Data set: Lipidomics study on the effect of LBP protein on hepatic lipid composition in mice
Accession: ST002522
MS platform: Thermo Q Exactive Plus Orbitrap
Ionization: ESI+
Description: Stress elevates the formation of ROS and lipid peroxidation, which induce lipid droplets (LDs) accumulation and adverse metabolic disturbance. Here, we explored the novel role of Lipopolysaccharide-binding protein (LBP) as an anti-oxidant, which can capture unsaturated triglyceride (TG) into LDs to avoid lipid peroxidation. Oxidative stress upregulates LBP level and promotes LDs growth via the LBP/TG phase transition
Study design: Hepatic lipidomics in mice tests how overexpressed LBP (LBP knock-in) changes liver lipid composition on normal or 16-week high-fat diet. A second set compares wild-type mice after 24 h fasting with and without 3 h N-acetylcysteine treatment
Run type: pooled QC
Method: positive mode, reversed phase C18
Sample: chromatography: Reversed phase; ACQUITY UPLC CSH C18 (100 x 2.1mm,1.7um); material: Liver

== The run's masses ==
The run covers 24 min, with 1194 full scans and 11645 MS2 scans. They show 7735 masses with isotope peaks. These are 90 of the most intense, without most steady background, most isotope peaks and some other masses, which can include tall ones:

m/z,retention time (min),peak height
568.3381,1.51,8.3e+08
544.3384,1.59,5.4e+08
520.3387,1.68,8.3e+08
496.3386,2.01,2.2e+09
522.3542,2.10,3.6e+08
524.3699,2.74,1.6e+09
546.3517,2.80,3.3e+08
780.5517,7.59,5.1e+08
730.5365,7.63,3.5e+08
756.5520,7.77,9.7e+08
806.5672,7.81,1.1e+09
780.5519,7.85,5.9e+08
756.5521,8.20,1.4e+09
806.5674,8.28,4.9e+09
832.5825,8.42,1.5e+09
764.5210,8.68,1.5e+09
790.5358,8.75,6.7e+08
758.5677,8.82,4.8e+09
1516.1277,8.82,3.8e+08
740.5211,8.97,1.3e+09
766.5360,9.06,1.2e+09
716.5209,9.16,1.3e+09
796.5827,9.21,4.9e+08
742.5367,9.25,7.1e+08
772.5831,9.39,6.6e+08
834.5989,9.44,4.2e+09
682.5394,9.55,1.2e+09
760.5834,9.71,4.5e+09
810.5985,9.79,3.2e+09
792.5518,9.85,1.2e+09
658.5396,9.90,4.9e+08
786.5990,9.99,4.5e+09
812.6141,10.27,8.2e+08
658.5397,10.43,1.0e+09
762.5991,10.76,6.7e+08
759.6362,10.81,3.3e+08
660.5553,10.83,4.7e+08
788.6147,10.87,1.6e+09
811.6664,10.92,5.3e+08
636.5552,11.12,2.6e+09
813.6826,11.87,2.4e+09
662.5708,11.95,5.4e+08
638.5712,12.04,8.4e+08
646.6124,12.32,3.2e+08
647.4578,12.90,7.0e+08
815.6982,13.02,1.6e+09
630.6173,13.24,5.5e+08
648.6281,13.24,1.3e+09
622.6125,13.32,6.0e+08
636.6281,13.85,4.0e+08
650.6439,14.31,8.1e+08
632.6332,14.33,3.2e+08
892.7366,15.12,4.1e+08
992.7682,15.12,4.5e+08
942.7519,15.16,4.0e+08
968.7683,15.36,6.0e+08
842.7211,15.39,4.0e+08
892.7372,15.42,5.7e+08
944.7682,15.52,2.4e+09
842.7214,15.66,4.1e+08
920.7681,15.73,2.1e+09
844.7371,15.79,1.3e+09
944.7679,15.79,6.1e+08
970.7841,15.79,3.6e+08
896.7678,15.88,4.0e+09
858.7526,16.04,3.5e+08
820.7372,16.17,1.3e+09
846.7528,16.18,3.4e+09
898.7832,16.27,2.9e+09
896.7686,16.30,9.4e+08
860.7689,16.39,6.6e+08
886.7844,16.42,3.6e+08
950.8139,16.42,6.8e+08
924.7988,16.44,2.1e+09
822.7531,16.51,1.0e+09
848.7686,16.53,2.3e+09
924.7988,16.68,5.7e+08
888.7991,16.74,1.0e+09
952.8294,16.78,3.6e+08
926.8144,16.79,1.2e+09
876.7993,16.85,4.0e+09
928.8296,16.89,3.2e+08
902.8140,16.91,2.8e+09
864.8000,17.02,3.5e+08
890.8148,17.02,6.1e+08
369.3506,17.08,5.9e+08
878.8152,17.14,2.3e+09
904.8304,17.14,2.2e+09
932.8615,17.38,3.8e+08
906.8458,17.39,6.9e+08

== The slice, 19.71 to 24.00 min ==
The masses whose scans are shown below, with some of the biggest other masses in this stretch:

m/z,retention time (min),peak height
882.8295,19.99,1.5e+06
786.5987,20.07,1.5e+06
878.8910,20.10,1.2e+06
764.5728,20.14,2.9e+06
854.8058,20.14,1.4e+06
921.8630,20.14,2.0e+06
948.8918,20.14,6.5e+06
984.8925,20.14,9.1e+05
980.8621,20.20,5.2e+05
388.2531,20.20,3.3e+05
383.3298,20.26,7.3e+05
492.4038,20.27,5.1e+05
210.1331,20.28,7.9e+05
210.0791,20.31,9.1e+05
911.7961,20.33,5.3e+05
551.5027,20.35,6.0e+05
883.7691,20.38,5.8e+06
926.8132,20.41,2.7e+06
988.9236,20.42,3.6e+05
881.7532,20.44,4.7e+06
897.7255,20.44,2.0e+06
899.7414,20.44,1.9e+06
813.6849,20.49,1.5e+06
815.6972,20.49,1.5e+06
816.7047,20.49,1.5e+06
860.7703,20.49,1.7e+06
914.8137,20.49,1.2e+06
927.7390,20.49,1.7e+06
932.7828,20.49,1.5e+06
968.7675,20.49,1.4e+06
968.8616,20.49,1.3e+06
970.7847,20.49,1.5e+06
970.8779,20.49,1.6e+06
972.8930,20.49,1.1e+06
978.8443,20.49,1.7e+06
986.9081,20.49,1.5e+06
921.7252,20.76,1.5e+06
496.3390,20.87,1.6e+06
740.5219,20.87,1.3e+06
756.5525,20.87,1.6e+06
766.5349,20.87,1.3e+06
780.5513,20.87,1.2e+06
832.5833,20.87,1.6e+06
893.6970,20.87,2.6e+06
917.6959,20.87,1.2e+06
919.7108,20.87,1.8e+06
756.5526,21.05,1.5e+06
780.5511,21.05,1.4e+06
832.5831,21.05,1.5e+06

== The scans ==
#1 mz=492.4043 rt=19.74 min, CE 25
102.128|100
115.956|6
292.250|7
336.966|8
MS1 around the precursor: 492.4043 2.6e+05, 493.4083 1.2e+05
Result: Best ion formula, uncertain: C30H54NO4+.
Peak formulas, by exact mass:
  102.128 C6H16N+

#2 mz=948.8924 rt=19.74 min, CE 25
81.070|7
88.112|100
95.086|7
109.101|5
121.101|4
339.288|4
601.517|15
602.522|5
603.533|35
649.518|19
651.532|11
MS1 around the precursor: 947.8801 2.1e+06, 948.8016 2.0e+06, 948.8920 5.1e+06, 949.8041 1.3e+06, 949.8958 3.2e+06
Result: Best ion formula, uncertain: C60H118NO6+. This scan alone may not settle the call.
Peak formulas, by exact mass:
  121.101 C9H13+
  109.101 C8H13+
  95.086 C7H11+
  81.070 C6H9+

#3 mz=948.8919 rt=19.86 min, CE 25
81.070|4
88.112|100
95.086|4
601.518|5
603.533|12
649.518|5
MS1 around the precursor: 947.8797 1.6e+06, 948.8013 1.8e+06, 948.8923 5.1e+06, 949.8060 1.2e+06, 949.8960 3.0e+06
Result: Best ion formula, uncertain: C60H118NO6+. This scan alone may not settle the call.
Peak formulas, by exact mass:
  95.086 C7H11+
  81.070 C6H9+

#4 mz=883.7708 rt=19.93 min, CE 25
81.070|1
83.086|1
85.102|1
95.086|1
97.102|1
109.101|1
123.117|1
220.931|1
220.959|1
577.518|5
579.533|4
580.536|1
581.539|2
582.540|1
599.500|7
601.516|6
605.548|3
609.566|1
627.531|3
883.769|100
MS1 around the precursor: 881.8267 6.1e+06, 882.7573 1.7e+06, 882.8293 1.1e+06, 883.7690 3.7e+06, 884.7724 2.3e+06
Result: Fragments with one fitting formula: 123.117 C9H15+, 109.101 C8H13+, 97.102 C7H13+, 95.086 C7H11+, 85.102 C6H13+, 83.086 C6H11+, 81.070 C6H9+. No formula scored well. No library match.

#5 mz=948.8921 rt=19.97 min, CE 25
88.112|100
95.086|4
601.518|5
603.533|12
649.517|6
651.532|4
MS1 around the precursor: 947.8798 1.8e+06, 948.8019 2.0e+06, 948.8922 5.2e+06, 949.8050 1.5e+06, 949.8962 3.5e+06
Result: Composition C60H118NO6+; not identified further. This scan alone may not settle the call.
Peak formulas, by exact mass:
  95.086 C7H11+

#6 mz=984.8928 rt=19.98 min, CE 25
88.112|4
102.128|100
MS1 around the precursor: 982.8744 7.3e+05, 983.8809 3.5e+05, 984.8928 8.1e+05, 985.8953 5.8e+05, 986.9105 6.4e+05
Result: Best ion formula, uncertain: C63H118NO6+.

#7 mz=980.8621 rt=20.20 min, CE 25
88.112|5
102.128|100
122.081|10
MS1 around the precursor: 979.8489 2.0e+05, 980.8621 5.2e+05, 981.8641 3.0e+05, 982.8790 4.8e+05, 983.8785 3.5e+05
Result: Best ion formula, uncertain: C63H114NO6+.

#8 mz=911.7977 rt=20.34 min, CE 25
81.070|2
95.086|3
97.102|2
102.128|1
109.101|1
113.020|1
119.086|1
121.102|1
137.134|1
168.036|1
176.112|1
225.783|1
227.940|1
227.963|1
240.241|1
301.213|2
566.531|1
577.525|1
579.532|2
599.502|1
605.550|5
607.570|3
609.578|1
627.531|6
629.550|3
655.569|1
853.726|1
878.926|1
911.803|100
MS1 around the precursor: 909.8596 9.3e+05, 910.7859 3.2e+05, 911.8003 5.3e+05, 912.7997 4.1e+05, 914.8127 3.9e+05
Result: Best ion formula, uncertain: C57H108NaO6+.
Peak formulas, by exact mass:
  911.803 C57H108NaO6+ precursor
  853.726 C53H98NaO6+ loss of C4H10
  627.531 C39H72NaO4+
  599.502 C37H68NaO4+
  579.532 C35H72NaO4+
  301.213 C18H30NaO2+
  137.134 C10H17+
  121.102 C9H13+
  119.086 C9H11+
  109.101 C8H13+
  97.102 C7H13+
  95.086 C7H11+
  81.070 C6H9+

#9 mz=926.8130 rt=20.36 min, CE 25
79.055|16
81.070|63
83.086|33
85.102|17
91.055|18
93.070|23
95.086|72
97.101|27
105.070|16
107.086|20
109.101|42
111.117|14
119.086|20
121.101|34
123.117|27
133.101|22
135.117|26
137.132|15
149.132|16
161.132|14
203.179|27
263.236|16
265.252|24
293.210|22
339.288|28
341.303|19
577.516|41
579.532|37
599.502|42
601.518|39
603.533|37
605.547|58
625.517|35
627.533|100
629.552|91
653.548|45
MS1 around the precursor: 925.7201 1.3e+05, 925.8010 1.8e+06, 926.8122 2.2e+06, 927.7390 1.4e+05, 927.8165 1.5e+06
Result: Composition C57H109NNaO6+; not identified further. This ion alone may not settle the call.
Peak formulas, by exact mass:
  653.548 C41H74NaO4+
  629.552 C41H73O4+
  627.533 C39H72NaO4+
  625.517 C39H70NaO4+
  605.547 C37H74NaO4+
  603.533 C37H72NaO4+
  599.502 C37H68NaO4+
  579.532 C35H72NaO4+
  577.516 C35H70NaO4+
  339.288 C19H40NaO3+
  293.210 C16H30NaO3+
  265.252 C18H33O+
  263.236 C16H32NaO+
  203.179 C15H23+
  161.132 C12H17+
  149.132 C11H17+
  137.132 C10H17+
  135.117 C10H15+
  133.101 C10H13+
  123.117 C9H15+
  121.101 C9H13+
  119.086 C9H11+
  111.117 C8H15+
  109.101 C8H13+
  107.086 C8H11+
  105.070 C8H9+
  97.101 C7H13+
  95.086 C7H11+
  93.070 C7H9+
  91.055 C7H7+
  85.102 C6H13+
  83.086 C6H11+
  81.070 C6H9+
  79.055 C6H7+

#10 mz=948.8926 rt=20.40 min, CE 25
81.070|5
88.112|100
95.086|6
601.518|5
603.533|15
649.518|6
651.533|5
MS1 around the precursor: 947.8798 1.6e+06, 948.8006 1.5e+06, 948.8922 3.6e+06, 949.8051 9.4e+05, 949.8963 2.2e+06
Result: Best ion formula, uncertain: C60H118NO6+. This scan alone may not settle the call.
Peak formulas, by exact mass:
  95.086 C7H11+
  81.070 C6H9+

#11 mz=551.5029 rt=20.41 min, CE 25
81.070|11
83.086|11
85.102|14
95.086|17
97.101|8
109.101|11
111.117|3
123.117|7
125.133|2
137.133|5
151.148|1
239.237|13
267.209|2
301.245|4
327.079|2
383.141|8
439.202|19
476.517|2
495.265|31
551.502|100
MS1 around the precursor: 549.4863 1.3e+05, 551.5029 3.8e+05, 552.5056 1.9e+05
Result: Composition C35H67O4+; not identified further. Likely class: Glycerolipids.
Peak formulas, by exact mass:
  551.502 C35H67O4+ precursor
  239.237 C16H31O+
  151.148 C11H19+
  137.133 C10H17+
  125.133 C9H17+
  123.117 C9H15+
  111.117 C8H15+
  109.101 C8H13+
  97.101 C7H13+
  95.086 C7H11+
  85.102 C6H13+
  83.086 C6H11+
  81.070 C6H9+

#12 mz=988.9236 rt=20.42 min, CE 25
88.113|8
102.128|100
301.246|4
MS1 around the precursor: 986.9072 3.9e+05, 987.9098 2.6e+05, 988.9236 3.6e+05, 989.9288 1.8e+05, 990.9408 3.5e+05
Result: Best ion formula, uncertain: C63H122NO6+.

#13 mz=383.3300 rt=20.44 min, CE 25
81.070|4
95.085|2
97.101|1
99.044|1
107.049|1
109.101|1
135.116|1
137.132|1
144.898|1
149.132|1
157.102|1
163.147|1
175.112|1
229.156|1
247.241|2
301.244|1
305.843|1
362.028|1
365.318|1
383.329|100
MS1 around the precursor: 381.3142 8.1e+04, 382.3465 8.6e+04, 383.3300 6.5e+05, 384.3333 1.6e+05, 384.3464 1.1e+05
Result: Tentatively 3,5-cholestadien-7-one, CC(C)CCCC(C)C1CCC2C3C(=O)C=C4C=CCCC4(C)C3CCC12C or a related isomer (C27H42O, [M+H]+). Likely class: Steroids and steroid derivatives. This scan alone may not settle the call.
Peak formulas, by exact mass:
  383.329 C27H43O+ precursor
  175.112 C12H15O+
  157.102 C12H13+
  149.132 C11H17+
  137.132 C10H17+
  109.101 C8H13+
  107.049 C7H7O+
  97.101 C7H13+
  95.085 C7H11+
  81.070 C6H9+

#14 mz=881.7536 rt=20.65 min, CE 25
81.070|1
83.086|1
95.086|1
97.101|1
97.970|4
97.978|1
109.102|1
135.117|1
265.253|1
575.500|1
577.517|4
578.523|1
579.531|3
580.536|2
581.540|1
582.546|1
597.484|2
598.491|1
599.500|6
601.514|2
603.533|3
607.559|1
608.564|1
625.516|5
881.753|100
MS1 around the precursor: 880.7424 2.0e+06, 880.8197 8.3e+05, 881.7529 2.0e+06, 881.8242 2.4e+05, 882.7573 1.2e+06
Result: Fragments with one fitting formula: 135.117 C10H15+, 109.102 C8H13+, 97.101 C7H13+, 95.086 C7H11+, 83.086 C6H11+, 81.070 C6H9+. No formula scored well. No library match.

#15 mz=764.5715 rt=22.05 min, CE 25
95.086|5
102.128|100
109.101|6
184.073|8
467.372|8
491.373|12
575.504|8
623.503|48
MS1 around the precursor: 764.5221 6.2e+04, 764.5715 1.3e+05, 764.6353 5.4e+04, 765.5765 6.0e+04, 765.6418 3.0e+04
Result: Fragments with one fitting formula: 109.101 C8H13+, 102.128 C6H16N+. No formula scored well. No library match.

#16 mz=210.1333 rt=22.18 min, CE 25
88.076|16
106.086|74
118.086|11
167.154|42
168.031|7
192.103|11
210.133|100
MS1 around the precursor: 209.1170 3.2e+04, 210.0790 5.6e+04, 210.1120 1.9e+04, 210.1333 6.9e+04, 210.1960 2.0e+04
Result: [M+H]+ of C8H19NO5; best candidate, uncertain: bis-tris, OCCN(CCO)C(CO)(CO)CO. Likely class: Organonitrogen compounds. The spectrum may be mixed.
Ranked candidates for C8H19NO5 [M+H]+:
  bis-tris, OCCN(CCO)C(CO)(CO)CO, p=0.63
  not listed, p=0.37
Peak formulas, by exact mass:
  210.133 C8H20NO5+ precursor
  118.086 C5H12NO2+ loss of C3H8O3
  106.086 C4H12NO2+ loss of C4H8O3
  88.076 C4H10NO+ loss of C4H10O4

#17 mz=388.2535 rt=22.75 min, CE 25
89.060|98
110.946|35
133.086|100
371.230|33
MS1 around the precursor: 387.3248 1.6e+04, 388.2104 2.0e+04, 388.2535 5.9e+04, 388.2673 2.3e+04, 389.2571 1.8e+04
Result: [M+NH4]+ of C16H34O9; probably Octaethylene glycol, OCCOCCOCCOCCOCCOCCOCCOCCO or a near isomer. Likely class: Organooxygen compounds.
Ranked candidates for C16H34O9 [M+NH4]+:
  Octaethylene glycol, OCCOCCOCCOCCOCCOCCOCCOCCO, p=0.30
  not listed, p=0.70
Peak formulas, by exact mass:
  371.230 C16H35O9+ loss of NH3
  133.086 C6H13O3+
  89.060 C4H9O2+

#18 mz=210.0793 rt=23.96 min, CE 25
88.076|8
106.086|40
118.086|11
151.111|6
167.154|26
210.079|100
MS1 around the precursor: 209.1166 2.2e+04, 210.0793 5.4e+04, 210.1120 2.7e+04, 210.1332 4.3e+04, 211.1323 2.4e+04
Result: Fragments with one fitting formula: 118.086 C5H12NO2+, 106.086 C4H12NO2+, 88.076 C4H10NO+. No formula scored well. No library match. The spectrum may be mixed.

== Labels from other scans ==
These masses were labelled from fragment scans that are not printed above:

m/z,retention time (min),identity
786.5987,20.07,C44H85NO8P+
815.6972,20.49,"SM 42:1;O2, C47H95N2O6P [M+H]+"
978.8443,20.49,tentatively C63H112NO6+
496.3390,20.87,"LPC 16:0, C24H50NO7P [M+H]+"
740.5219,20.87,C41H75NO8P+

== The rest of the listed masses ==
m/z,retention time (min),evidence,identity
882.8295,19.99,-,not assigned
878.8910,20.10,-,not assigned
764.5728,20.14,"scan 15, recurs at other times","not assigned (perhaps background, or a peak's tail)"
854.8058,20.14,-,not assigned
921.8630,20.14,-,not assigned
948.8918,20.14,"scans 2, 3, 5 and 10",tentatively C60H118NO6+
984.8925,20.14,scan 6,tentatively C63H118NO6+
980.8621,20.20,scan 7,tentatively C63H114NO6+
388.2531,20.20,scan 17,"likely Octaethylene glycol or an isomer, C16H34O9 [M+NH4]+, usually a lab contaminant"
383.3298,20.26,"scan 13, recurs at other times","tentatively 3,5-cholestadien-7-one or an isomer, C27H42O [M+H]+ (perhaps background, or a peak's tail)"
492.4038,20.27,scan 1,tentatively C30H54NO4+
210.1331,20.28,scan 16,"tentatively bis-tris, C8H19NO5 [M+H]+ (the spectrum may be mixed), usually a lab contaminant"
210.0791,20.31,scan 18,not assigned
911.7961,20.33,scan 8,tentatively C57H108NaO6+
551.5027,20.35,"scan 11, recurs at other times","C35H67O4+ (perhaps background, or a peak's tail)"
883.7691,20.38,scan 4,not assigned
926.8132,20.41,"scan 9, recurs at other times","probably C57H109NNaO6+ (perhaps background, or a peak's tail)"
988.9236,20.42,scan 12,tentatively C63H122NO6+
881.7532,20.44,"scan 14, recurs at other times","not assigned (perhaps background, or a peak's tail)"
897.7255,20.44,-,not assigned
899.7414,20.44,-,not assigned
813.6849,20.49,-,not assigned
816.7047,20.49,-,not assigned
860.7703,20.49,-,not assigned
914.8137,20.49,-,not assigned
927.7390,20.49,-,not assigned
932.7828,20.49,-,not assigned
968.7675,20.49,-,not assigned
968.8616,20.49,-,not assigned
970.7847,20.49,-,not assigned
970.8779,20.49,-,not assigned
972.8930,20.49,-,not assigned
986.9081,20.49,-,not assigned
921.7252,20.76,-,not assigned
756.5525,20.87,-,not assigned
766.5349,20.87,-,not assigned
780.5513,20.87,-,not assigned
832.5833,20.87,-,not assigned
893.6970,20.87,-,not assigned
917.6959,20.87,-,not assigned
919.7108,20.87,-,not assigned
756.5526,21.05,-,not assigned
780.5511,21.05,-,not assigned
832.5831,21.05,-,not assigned